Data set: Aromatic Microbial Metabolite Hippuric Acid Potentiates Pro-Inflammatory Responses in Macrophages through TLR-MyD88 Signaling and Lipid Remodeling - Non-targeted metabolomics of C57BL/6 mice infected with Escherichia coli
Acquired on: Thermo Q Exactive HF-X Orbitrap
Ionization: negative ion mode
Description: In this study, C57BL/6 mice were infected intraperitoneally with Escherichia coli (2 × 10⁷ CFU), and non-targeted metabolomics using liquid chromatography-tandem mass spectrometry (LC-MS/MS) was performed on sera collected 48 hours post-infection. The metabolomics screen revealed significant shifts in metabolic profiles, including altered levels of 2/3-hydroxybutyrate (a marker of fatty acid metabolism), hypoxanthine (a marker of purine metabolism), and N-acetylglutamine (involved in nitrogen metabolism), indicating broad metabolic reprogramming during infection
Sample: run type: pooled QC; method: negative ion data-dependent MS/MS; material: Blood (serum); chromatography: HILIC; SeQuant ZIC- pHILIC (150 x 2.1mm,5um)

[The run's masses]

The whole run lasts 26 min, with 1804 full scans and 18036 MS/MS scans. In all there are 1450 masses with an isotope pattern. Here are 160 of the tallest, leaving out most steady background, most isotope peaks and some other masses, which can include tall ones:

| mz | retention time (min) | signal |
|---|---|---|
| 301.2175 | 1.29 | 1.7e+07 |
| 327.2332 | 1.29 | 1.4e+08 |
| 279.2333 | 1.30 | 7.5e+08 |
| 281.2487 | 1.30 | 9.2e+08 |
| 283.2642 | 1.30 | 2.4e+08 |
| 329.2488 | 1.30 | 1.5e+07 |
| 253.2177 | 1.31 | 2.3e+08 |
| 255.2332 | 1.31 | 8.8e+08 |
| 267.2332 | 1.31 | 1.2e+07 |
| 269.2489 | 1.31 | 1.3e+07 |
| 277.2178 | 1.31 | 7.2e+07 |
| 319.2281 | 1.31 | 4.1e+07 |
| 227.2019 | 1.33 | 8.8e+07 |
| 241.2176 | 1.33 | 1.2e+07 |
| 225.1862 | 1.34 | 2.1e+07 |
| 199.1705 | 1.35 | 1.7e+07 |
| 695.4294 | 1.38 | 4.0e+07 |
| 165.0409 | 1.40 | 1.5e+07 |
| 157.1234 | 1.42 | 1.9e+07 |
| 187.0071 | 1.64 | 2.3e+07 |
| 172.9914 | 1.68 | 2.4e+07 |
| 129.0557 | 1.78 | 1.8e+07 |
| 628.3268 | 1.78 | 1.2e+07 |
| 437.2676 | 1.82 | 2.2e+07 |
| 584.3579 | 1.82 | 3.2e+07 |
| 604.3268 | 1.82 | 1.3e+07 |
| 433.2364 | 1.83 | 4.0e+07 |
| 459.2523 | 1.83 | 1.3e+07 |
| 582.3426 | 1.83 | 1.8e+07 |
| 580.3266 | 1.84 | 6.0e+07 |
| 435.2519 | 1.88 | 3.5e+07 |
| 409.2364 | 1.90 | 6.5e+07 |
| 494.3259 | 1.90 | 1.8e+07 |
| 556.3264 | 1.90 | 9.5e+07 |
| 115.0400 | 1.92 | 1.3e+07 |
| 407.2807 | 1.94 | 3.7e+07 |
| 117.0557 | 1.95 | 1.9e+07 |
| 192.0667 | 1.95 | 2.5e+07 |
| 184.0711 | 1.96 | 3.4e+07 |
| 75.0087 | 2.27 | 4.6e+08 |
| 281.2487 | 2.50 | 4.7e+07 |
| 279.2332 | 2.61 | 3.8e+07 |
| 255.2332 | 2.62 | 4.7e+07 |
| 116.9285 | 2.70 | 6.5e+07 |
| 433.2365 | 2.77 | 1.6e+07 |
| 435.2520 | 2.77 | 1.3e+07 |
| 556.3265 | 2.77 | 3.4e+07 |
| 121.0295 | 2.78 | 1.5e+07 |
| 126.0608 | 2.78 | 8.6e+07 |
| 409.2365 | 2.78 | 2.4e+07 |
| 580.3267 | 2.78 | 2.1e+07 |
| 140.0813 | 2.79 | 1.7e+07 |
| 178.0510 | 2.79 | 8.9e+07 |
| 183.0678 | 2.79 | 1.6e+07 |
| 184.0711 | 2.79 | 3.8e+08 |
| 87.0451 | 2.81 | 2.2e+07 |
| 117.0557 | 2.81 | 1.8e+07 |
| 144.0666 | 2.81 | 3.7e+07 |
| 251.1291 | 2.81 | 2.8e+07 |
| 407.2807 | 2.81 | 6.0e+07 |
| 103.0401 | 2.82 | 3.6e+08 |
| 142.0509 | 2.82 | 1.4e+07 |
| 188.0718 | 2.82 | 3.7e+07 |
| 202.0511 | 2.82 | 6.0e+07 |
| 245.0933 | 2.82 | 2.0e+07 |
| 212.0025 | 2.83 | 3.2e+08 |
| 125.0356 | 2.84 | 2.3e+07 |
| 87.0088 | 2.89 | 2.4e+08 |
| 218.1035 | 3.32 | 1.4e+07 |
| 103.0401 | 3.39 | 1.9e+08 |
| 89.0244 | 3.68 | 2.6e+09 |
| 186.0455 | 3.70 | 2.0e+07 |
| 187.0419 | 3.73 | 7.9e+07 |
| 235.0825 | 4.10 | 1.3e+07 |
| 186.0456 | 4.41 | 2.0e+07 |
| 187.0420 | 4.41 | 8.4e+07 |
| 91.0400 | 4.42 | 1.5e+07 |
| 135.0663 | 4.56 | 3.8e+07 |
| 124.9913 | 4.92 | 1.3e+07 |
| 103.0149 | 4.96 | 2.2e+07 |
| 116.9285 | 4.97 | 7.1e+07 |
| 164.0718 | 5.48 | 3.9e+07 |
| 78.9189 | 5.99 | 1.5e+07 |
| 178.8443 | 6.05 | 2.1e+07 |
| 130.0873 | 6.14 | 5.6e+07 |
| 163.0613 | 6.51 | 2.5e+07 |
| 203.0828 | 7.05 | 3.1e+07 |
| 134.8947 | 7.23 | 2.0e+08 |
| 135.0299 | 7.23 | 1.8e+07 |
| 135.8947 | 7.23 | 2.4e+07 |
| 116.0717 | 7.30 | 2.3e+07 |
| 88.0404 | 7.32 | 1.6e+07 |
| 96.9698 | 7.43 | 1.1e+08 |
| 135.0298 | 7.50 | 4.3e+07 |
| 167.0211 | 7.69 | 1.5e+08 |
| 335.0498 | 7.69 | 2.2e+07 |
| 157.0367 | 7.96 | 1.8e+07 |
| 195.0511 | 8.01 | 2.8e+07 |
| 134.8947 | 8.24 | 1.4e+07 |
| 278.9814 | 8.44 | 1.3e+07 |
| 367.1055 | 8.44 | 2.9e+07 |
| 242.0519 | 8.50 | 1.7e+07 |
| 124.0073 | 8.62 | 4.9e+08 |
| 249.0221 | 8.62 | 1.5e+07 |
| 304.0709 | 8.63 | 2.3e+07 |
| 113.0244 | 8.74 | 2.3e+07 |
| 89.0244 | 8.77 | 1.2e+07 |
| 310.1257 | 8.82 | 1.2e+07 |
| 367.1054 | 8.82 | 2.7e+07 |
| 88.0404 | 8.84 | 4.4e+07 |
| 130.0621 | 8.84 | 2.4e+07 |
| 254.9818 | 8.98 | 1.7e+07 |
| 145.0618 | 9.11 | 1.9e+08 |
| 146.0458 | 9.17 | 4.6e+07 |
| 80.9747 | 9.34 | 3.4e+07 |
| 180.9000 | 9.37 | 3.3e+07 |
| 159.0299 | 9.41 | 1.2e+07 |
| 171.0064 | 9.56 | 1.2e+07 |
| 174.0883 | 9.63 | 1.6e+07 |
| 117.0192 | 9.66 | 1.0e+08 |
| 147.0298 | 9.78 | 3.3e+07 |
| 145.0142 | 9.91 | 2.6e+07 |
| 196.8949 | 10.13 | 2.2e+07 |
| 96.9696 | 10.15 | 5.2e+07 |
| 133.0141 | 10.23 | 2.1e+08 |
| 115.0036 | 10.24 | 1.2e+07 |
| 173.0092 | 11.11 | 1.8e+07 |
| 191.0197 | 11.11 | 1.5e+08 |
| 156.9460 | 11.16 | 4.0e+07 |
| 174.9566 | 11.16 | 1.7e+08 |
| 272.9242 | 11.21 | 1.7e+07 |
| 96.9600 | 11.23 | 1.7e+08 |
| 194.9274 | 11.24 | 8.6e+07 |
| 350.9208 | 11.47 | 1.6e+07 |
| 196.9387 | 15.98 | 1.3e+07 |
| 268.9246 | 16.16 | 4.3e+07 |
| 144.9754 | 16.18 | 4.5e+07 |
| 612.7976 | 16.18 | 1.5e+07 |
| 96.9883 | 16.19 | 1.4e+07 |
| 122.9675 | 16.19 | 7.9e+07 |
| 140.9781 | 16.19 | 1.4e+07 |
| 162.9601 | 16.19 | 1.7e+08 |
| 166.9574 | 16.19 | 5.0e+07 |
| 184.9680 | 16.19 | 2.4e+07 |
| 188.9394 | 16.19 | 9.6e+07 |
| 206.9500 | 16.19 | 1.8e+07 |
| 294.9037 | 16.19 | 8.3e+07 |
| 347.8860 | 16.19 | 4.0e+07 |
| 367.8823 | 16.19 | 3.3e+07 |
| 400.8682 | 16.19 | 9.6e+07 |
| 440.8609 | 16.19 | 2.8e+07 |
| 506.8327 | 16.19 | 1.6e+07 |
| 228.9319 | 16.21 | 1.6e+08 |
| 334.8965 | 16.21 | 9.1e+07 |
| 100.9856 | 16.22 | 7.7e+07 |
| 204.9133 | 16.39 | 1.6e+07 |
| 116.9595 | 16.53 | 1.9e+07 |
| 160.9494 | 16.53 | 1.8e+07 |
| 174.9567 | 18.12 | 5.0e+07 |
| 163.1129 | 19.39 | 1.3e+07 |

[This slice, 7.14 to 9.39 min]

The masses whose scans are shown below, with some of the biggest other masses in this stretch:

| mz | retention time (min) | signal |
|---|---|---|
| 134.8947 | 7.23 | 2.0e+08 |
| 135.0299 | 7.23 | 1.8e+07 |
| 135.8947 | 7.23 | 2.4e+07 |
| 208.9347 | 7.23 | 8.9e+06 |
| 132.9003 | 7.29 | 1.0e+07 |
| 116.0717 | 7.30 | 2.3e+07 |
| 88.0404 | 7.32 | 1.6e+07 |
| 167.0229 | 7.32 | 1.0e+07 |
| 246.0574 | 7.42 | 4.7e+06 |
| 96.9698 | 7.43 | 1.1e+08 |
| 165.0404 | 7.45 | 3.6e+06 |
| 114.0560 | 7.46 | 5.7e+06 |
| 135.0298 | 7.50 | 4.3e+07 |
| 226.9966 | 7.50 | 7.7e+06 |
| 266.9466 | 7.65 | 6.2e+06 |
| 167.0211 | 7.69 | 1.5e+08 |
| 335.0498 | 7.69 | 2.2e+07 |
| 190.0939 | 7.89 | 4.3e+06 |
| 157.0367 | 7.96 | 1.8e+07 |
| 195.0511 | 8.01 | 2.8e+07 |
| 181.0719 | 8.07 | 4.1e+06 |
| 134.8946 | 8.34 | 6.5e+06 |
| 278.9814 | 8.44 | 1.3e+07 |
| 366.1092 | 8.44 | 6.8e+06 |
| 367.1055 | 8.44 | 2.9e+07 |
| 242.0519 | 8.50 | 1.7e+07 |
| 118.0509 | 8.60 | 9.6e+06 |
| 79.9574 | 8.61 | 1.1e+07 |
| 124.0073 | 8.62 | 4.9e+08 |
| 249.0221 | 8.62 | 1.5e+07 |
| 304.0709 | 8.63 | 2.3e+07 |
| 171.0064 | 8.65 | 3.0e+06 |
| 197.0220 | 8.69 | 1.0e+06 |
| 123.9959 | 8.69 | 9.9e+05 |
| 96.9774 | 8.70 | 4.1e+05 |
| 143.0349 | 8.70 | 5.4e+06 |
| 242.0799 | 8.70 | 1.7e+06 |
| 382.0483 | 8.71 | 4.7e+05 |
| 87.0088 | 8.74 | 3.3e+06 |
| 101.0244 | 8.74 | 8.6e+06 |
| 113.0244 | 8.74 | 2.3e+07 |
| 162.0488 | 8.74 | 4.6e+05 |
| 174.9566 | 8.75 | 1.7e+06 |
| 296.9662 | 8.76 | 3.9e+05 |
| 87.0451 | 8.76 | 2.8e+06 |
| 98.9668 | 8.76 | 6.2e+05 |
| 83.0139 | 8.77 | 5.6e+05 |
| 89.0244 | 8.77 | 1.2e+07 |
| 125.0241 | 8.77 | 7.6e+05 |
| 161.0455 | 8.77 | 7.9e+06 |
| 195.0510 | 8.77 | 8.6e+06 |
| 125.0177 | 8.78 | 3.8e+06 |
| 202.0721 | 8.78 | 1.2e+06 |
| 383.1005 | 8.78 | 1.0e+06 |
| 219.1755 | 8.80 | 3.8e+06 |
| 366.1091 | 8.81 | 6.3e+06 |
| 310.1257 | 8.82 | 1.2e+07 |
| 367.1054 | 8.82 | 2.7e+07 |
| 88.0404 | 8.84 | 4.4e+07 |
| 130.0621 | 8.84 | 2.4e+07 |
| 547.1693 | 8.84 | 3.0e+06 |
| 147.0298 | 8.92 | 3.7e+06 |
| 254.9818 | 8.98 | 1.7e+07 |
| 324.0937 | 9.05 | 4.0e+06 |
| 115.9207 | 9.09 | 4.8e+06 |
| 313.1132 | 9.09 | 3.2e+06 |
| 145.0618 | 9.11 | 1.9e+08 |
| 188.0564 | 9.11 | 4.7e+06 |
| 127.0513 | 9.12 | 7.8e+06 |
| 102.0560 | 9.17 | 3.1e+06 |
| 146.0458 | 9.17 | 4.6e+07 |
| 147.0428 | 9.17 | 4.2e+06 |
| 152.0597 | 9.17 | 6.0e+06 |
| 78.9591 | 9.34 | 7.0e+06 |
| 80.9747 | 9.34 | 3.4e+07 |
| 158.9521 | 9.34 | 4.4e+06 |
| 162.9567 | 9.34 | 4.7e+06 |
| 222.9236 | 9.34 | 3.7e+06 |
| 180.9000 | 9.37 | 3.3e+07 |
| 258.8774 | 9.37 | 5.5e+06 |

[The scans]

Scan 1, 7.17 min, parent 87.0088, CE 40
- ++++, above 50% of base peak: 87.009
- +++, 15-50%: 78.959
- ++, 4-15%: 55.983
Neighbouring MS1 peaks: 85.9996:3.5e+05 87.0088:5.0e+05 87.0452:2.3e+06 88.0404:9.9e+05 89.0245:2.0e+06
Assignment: Ion formula probably C3H3O3-. A better scan would help confirm this. The spectrum may be mixed.

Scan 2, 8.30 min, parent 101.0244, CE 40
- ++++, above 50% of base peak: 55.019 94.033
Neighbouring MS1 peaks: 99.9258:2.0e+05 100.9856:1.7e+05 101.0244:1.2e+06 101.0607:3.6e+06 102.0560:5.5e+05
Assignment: The ion is C4H5O3-. A better scan would help confirm this. The spectrum may be mixed.
Peak assignments:
- 55.019: C3H3O- (CH2O2 lost)

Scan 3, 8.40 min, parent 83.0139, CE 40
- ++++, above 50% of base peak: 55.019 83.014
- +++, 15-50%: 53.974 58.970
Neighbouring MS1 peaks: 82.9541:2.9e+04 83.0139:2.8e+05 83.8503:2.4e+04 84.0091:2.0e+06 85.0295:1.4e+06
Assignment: Ion C4H3O2-, likely [M-H]- of C4H4O2; structure open.
Ranked candidates for C4H4O2 [M-H]-:
- Penitricin D, C=C1C(=O)C1O, p=0.23
- 2(5H)-Furanone, O=C1C=CCO1, p=0.06
- 2-methylideneoxetan-3-one, C=C1OCC1=O, p=0.03
- other, p=0.68
Peak assignments:
- 83.014: C4H3O2- (precursor)
- 55.019: C3H3O- (CO lost)

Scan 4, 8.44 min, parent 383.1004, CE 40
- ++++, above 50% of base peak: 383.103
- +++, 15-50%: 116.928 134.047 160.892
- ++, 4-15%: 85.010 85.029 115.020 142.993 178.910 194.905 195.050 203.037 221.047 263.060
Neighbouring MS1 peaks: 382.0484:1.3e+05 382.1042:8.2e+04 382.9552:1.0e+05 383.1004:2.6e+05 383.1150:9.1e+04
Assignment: Neutral losses: C6H10O5 to 221.047, C6H12O6 to 203.037. No formula scored well. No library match.

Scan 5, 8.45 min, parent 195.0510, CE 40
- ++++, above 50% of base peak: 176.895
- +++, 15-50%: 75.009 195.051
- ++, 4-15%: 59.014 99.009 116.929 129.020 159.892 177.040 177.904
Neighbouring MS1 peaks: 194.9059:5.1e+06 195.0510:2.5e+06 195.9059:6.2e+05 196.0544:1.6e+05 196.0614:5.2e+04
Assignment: Ion formula probably C6H11O7-. The spectrum may be mixed.

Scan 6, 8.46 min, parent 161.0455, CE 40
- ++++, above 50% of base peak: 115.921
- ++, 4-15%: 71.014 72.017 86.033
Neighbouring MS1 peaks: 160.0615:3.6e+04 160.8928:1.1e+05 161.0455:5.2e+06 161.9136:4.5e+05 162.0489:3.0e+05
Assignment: Ion formula probably C6H9O5-. Some main peaks are unassigned, so the spectrum may be mixed.

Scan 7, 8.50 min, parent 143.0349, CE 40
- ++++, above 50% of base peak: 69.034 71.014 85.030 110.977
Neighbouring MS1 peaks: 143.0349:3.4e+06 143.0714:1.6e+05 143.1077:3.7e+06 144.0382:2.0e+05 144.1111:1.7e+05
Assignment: Elutes with scan 6, and together they fit one molecule, C6H10O5, as [M-H]- there and [M-H-H2O]- here. That would make the ion C6H7O4-.
Peak assignments:
- 85.030: C4H5O2- (C2H2O2 lost)
- 71.014: C3H3O2- (C3H4O2 lost)
- 69.034: C4H5O- (C2H2O3 lost)

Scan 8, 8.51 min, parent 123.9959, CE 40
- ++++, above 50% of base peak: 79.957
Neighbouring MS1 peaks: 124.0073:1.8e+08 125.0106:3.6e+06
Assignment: Likely inorganic or metal-containing ion. A better scan would help confirm this. The spectrum may be mixed.

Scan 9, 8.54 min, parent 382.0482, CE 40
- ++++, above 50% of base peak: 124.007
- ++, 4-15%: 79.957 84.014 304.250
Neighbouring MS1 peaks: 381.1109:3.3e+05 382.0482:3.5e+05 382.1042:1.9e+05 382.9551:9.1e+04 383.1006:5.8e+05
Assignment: Ranked ion formulas (unconfirmed): C16H11F3N3O3S-, score 0.63. If right, neutral C16H12F3N3O3S, [M-H]-. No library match.

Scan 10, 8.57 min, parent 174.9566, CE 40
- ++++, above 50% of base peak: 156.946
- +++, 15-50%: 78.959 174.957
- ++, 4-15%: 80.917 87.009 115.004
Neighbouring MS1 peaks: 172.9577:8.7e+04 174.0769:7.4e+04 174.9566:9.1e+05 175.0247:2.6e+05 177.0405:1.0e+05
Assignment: Likely Medronic acid, O=P(O)(O)CP(=O)(O)O (CH6O6P2, [M-H]-). Likely class: Organic phosphonic acids and derivatives.
Ranked candidates for CH6O6P2 [M-H]-:
- Medronic acid, O=P(O)(O)CP(=O)(O)O, p=0.78
- [hydroxy(hydroxymethyl)phosphoryl]phosphonic acid, O=P(O)(O)P(=O)(O)CO, p=0.05
- other, p=0.17
Peak assignments:
- 174.957: CH5O6P2- (precursor)
- 156.946: CH3O5P2- (H2O lost)
- 78.959: O3P- metaphosphate

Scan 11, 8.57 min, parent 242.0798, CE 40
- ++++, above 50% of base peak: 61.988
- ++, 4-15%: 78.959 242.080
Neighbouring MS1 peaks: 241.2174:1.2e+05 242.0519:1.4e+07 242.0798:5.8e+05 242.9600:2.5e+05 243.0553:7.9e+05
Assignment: Ranked ion formulas (unconfirmed): C7H17NO6P-, score 0.74. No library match. The spectrum may be mixed.

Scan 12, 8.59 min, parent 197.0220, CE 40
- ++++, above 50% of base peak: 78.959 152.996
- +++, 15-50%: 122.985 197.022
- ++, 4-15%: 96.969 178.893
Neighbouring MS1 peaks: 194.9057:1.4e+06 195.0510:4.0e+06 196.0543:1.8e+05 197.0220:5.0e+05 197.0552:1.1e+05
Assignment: Appears at about the same time as scan 6, and together they fit one molecule, C6H10O5, as [M-H]- there and [M+Cl]- here. Without that clue: The ion is C5H10O6P-. Likely class: Glycerophospholipids.
Peak assignments:
- 197.022: C5H10O6P- (precursor)
- 152.996: C3H6O5P- (C2H4O lost)
- 122.985: C2H4O4P- (C3H6O2 lost)
- 96.969: H2O4P-
- 78.959: O3P-

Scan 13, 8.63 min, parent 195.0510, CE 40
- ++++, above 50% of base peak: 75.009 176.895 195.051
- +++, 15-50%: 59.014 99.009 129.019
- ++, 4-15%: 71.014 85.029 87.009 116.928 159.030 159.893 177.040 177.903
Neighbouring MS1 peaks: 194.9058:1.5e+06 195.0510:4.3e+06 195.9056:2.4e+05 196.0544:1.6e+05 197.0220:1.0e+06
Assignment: The ion is C6H11O7-. Likely class: Organooxygen compounds.
Peak assignments:
- 195.051: C6H11O7- (precursor)
- 177.040: C6H9O6- (H2O lost)
- 159.030: C6H7O5- (2 H2O lost)
- 129.019: C5H5O4-
- 99.009: C4H3O3-
- 87.009: C3H3O3-
- 85.029: C4H5O2-
- 75.009: C2H3O3-
- 71.014: C3H3O2-
- 59.014: C2H3O2-

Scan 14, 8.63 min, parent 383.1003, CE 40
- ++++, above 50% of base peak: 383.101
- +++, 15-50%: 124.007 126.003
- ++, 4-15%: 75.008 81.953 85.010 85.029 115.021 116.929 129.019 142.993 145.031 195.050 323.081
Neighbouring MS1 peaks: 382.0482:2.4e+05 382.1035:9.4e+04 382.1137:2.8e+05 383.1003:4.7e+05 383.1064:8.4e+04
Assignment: No formula scored well. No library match.

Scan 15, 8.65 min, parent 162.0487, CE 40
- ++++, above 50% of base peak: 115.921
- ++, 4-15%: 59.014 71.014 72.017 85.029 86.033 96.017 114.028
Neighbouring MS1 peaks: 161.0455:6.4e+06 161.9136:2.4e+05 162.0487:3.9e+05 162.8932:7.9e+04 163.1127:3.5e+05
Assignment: No formula scored well. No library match.

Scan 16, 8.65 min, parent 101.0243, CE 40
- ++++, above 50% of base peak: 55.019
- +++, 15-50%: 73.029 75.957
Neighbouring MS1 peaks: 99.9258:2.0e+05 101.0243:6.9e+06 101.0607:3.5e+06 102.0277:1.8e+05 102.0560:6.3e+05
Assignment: The ion is C4H5O3-.
Peak assignments:
- 73.029: C3H5O2- (CO lost)
- 55.019: C3H3O- (CH2O2 lost)

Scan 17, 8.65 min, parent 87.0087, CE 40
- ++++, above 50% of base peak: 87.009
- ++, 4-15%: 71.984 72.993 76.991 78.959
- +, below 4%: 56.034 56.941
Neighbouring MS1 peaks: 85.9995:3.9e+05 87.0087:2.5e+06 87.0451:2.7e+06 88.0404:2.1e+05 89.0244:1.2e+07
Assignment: The ion is C3H3O3-. A better scan would help confirm this. The spectrum may be mixed.

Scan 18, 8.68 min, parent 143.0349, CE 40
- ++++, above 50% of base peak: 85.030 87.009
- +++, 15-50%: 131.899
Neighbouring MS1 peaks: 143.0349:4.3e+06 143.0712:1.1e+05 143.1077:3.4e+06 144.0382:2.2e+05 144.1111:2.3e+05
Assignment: This mass peaks at the same time as that of scan 6, and together they fit one molecule, C6H10O5, as [M-H]- there and [M-H-H2O]- here. So this ion is probably C6H7O4-.
Ranked candidates for C6H8O4 [M-H]-:
- 4-hydroxy-2-methyloxane-3,5-dione, CC1OCC(=O)C(O)C1=O, p=0.07
- CC1=C(O)C(=O)C(O)CO1, p=0.04
- other, p=0.89
Peak assignments:
- 87.009: C3H3O3- (C3H4O lost)
- 85.030: C4H5O2- (C2H2O2 lost)

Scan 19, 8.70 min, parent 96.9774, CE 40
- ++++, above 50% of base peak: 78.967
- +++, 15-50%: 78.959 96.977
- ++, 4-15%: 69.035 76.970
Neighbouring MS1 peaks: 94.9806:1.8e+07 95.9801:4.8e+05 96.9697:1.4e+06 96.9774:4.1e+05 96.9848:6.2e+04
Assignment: Likely inorganic or metal-containing ion. The spectrum may be mixed.

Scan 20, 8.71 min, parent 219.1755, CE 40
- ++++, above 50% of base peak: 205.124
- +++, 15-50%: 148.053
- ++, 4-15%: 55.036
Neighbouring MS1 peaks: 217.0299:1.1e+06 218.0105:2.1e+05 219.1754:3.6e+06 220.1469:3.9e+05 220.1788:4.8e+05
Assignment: Ion formula probably C15H23O-. Some main peaks are unassigned, so the spectrum may be mixed.

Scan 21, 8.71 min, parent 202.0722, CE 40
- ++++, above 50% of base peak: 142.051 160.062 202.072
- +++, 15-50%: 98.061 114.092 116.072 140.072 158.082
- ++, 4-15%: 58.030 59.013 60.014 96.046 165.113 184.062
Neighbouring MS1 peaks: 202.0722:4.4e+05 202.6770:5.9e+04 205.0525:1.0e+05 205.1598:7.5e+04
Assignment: The ion is C8H12NO5-. Likely class: Carboxylic acids and derivatives.
Peak assignments:
- 202.072: C8H12NO5- (precursor)
- 184.062: C8H10NO4- (H2O lost)
- 160.062: C6H10NO4- (C2H2O lost)
- 158.082: C7H12NO3- (CO2 lost)
- 142.051: C6H8NO3- (C2H4O2 lost)
- 140.072: C7H10NO2- (CH2O3 lost)
- 116.072: C5H10NO2- (C3H2O3 lost)
- 114.092: C6H12NO- (C2O4 lost)
- 98.061: C5H8NO-
- 96.046: C5H6NO-
- 59.013: C2H3O2-
- 58.030: C2H4NO-

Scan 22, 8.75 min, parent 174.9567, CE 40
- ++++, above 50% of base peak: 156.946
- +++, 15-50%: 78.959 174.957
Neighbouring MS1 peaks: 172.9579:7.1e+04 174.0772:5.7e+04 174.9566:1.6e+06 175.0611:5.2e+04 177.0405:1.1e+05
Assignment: Likely Medronic acid, O=P(O)(O)CP(=O)(O)O (CH6O6P2, [M-H]-). Likely class: Organic phosphonic acids and derivatives.
Ranked candidates for CH6O6P2 [M-H]-:
- Medronic acid, O=P(O)(O)CP(=O)(O)O, p=0.79
- [hydroxy(hydroxymethyl)phosphoryl]phosphonic acid, O=P(O)(O)P(=O)(O)CO, p=0.05
- other, p=0.16
Peak assignments:
- 174.957: CH5O6P2- (precursor)
- 156.946: CH3O5P2- (H2O lost)
- 78.959: O3P- metaphosphate

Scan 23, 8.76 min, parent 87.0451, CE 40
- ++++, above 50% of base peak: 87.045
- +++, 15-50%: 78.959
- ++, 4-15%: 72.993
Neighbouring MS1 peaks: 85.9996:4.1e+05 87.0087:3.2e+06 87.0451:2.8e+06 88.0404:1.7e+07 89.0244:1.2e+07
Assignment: Ion C4H7O2-, likely [M-H]- of C4H8O2; structure open. The spectrum may be mixed.

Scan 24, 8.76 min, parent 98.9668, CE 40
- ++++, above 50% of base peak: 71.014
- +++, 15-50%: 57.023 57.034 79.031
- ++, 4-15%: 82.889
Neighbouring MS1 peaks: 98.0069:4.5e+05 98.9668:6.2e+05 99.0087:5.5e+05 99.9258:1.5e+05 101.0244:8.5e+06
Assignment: No formula scored well. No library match. The spectrum may be mixed.

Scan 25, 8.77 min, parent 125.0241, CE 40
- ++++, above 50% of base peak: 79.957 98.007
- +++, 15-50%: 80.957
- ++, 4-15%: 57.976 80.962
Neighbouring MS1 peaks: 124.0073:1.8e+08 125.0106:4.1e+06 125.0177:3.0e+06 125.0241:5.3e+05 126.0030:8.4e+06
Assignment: Likely inorganic or metal-containing ion. The spectrum may be mixed.

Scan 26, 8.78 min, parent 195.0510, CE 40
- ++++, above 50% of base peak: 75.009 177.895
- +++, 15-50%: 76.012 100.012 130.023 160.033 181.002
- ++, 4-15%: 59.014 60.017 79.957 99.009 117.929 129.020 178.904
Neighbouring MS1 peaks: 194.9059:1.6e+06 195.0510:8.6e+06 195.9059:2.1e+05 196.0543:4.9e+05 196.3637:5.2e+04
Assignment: The ion is C6H11O7-. A better scan would help confirm this. Some main peaks are unassigned, so the spectrum may be mixed.

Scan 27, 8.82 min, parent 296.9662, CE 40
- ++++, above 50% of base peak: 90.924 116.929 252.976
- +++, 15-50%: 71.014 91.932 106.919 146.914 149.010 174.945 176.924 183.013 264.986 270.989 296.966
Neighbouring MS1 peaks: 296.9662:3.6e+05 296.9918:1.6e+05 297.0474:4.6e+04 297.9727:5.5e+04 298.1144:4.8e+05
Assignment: Likely inorganic or metal-containing ion.

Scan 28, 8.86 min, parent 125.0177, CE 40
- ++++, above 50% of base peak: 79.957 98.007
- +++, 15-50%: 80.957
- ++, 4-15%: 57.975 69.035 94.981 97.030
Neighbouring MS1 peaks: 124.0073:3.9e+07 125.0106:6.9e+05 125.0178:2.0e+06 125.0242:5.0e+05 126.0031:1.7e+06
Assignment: Ion formula probably C5H5N2S-.
Peak assignments:
- 98.007: C4H4NS- (HCN lost)
- 57.975: CNS- (C4H5N lost)

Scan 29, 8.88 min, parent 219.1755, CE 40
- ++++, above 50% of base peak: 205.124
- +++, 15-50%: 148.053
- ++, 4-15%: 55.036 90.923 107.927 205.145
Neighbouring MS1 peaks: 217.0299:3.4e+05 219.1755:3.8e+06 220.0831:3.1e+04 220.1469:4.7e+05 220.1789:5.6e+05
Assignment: Ion formula probably C15H23O-. Some main peaks are unassigned, so the spectrum may be mixed.

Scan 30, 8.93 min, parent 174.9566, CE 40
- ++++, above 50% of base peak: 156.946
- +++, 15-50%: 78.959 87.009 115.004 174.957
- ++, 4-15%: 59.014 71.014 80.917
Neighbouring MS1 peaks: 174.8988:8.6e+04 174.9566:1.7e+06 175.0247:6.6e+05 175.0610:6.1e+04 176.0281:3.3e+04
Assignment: Likely Medronic acid, O=P(O)(O)CP(=O)(O)O (CH6O6P2, [M-H]-). Likely class: Organic phosphonic acids and derivatives.
Ranked candidates for CH6O6P2 [M-H]-:
- Medronic acid, O=P(O)(O)CP(=O)(O)O, p=0.76
- [hydroxy(hydroxymethyl)phosphoryl]phosphonic acid, O=P(O)(O)P(=O)(O)CO, p=0.05
- other, p=0.19
Peak assignments:
- 174.957: CH5O6P2- (precursor)
- 156.946: CH3O5P2- (H2O lost)
- 78.959: O3P- metaphosphate

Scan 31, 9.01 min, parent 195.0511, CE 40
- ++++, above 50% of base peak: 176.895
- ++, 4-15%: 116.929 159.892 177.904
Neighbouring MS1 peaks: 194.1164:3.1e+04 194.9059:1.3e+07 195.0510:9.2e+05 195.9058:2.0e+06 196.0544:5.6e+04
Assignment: Ion formula probably C6H11O7-. Some main peaks are unassigned, so the spectrum may be mixed. The spectrum may be mixed.

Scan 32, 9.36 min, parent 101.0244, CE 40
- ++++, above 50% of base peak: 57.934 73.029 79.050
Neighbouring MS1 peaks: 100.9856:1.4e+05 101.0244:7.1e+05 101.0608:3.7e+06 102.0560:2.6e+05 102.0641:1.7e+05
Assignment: The ion is C4H5O3-. The spectrum may be mixed.

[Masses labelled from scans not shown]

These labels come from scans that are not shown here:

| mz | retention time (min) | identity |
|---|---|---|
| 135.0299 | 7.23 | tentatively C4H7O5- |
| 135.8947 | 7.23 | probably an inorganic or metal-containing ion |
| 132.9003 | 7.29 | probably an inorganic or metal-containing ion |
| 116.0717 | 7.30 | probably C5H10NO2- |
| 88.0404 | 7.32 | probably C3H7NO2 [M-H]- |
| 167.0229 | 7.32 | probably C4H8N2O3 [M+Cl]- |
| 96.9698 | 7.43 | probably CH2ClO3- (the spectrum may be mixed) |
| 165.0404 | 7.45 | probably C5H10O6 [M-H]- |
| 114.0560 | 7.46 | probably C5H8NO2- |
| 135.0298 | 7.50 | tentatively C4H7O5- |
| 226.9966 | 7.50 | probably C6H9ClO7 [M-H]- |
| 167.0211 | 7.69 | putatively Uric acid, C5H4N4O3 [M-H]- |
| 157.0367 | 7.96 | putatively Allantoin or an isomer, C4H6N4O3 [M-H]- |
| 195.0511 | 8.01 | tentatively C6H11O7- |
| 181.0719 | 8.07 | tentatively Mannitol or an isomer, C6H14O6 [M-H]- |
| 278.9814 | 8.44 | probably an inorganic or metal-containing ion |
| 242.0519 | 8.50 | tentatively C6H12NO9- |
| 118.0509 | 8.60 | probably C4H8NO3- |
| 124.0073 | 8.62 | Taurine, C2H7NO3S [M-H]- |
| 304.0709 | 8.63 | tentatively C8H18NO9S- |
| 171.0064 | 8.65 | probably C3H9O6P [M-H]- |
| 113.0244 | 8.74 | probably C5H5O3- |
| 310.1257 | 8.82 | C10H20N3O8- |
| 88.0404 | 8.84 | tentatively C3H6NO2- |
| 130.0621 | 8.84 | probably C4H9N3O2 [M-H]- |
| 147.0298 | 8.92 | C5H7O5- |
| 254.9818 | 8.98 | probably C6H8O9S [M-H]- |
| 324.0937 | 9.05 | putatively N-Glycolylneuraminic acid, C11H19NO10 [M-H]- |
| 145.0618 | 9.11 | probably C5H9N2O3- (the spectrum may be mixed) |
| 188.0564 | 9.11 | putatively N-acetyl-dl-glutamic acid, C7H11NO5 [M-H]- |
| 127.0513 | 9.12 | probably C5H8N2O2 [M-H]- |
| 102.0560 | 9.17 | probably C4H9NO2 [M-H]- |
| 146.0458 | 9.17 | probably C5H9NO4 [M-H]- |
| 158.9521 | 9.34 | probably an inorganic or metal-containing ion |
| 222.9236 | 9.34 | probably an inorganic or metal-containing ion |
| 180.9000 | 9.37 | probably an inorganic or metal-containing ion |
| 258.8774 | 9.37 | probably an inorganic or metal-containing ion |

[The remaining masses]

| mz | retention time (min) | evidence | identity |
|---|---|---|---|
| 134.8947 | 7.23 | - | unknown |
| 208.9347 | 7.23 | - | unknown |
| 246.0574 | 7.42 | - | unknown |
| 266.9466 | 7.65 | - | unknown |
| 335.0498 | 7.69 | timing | probably [2M-H]- of the molecule that gives 167.0211 (putatively Uric acid) |
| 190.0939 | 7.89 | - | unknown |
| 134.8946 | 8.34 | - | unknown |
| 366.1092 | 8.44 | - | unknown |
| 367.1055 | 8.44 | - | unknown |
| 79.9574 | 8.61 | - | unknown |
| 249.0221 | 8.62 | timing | probably [2M-H]- of the molecule that gives 124.0073 (Taurine) |
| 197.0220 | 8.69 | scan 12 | C5H10O6P- |
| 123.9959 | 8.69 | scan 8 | probably an inorganic or metal-containing ion |
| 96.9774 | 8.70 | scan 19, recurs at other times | probably an inorganic or metal-containing ion (perhaps background, or a peak's tail) |
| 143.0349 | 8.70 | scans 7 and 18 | probably C6H8O4 [M-H]- |
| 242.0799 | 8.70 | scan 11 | unknown |
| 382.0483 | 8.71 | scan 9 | unknown |
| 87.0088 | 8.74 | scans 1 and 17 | tentatively C3H3O3- (the spectrum may be mixed) |
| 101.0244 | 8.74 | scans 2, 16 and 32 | probably C4H5O3- (the spectrum may be mixed) |
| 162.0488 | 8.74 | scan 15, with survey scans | probably an isotope peak of 161.0455 |
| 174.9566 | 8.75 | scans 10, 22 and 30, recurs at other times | likely Medronic acid, CH6O6P2 [M-H]- (perhaps background, or a peak's tail) |
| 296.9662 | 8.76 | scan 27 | probably an inorganic or metal-containing ion |
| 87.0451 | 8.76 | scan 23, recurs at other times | probably C4H8O2 [M-H]- (the spectrum may be mixed) (perhaps background, or a peak's tail) |
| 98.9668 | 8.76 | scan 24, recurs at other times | unknown (perhaps background, or a peak's tail) |
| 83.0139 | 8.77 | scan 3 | probably C4H4O2 [M-H]- |
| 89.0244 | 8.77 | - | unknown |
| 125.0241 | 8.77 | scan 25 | probably an inorganic or metal-containing ion |
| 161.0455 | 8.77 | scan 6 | tentatively C6H9O5- (the spectrum may be mixed) |
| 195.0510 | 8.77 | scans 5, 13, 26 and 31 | tentatively C6H11O7- (the spectrum may be mixed) |
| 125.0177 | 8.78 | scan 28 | tentatively C5H5N2S- |
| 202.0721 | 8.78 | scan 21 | C8H12NO5- |
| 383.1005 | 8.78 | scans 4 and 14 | unknown |
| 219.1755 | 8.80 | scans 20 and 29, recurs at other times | tentatively C15H23O- (the spectrum may be mixed) (perhaps background, or a peak's tail) |
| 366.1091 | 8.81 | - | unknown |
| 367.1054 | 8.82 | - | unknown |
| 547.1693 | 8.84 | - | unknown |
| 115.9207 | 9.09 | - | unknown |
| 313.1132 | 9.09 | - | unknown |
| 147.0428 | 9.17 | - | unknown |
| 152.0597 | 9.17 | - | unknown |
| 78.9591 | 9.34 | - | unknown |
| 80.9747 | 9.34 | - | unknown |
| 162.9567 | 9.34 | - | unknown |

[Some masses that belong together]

- At 7.69 min, 2 masses probably come from one molecule, putatively Uric acid (C5H4N4O3): 167.0211 [M-H]- and 335.0498 [2M-H]-.
- At 8.62 min, 2 masses probably come from one molecule, Taurine (C2H7NO3S): 124.0073 [M-H]- and 249.0221 [2M-H]-.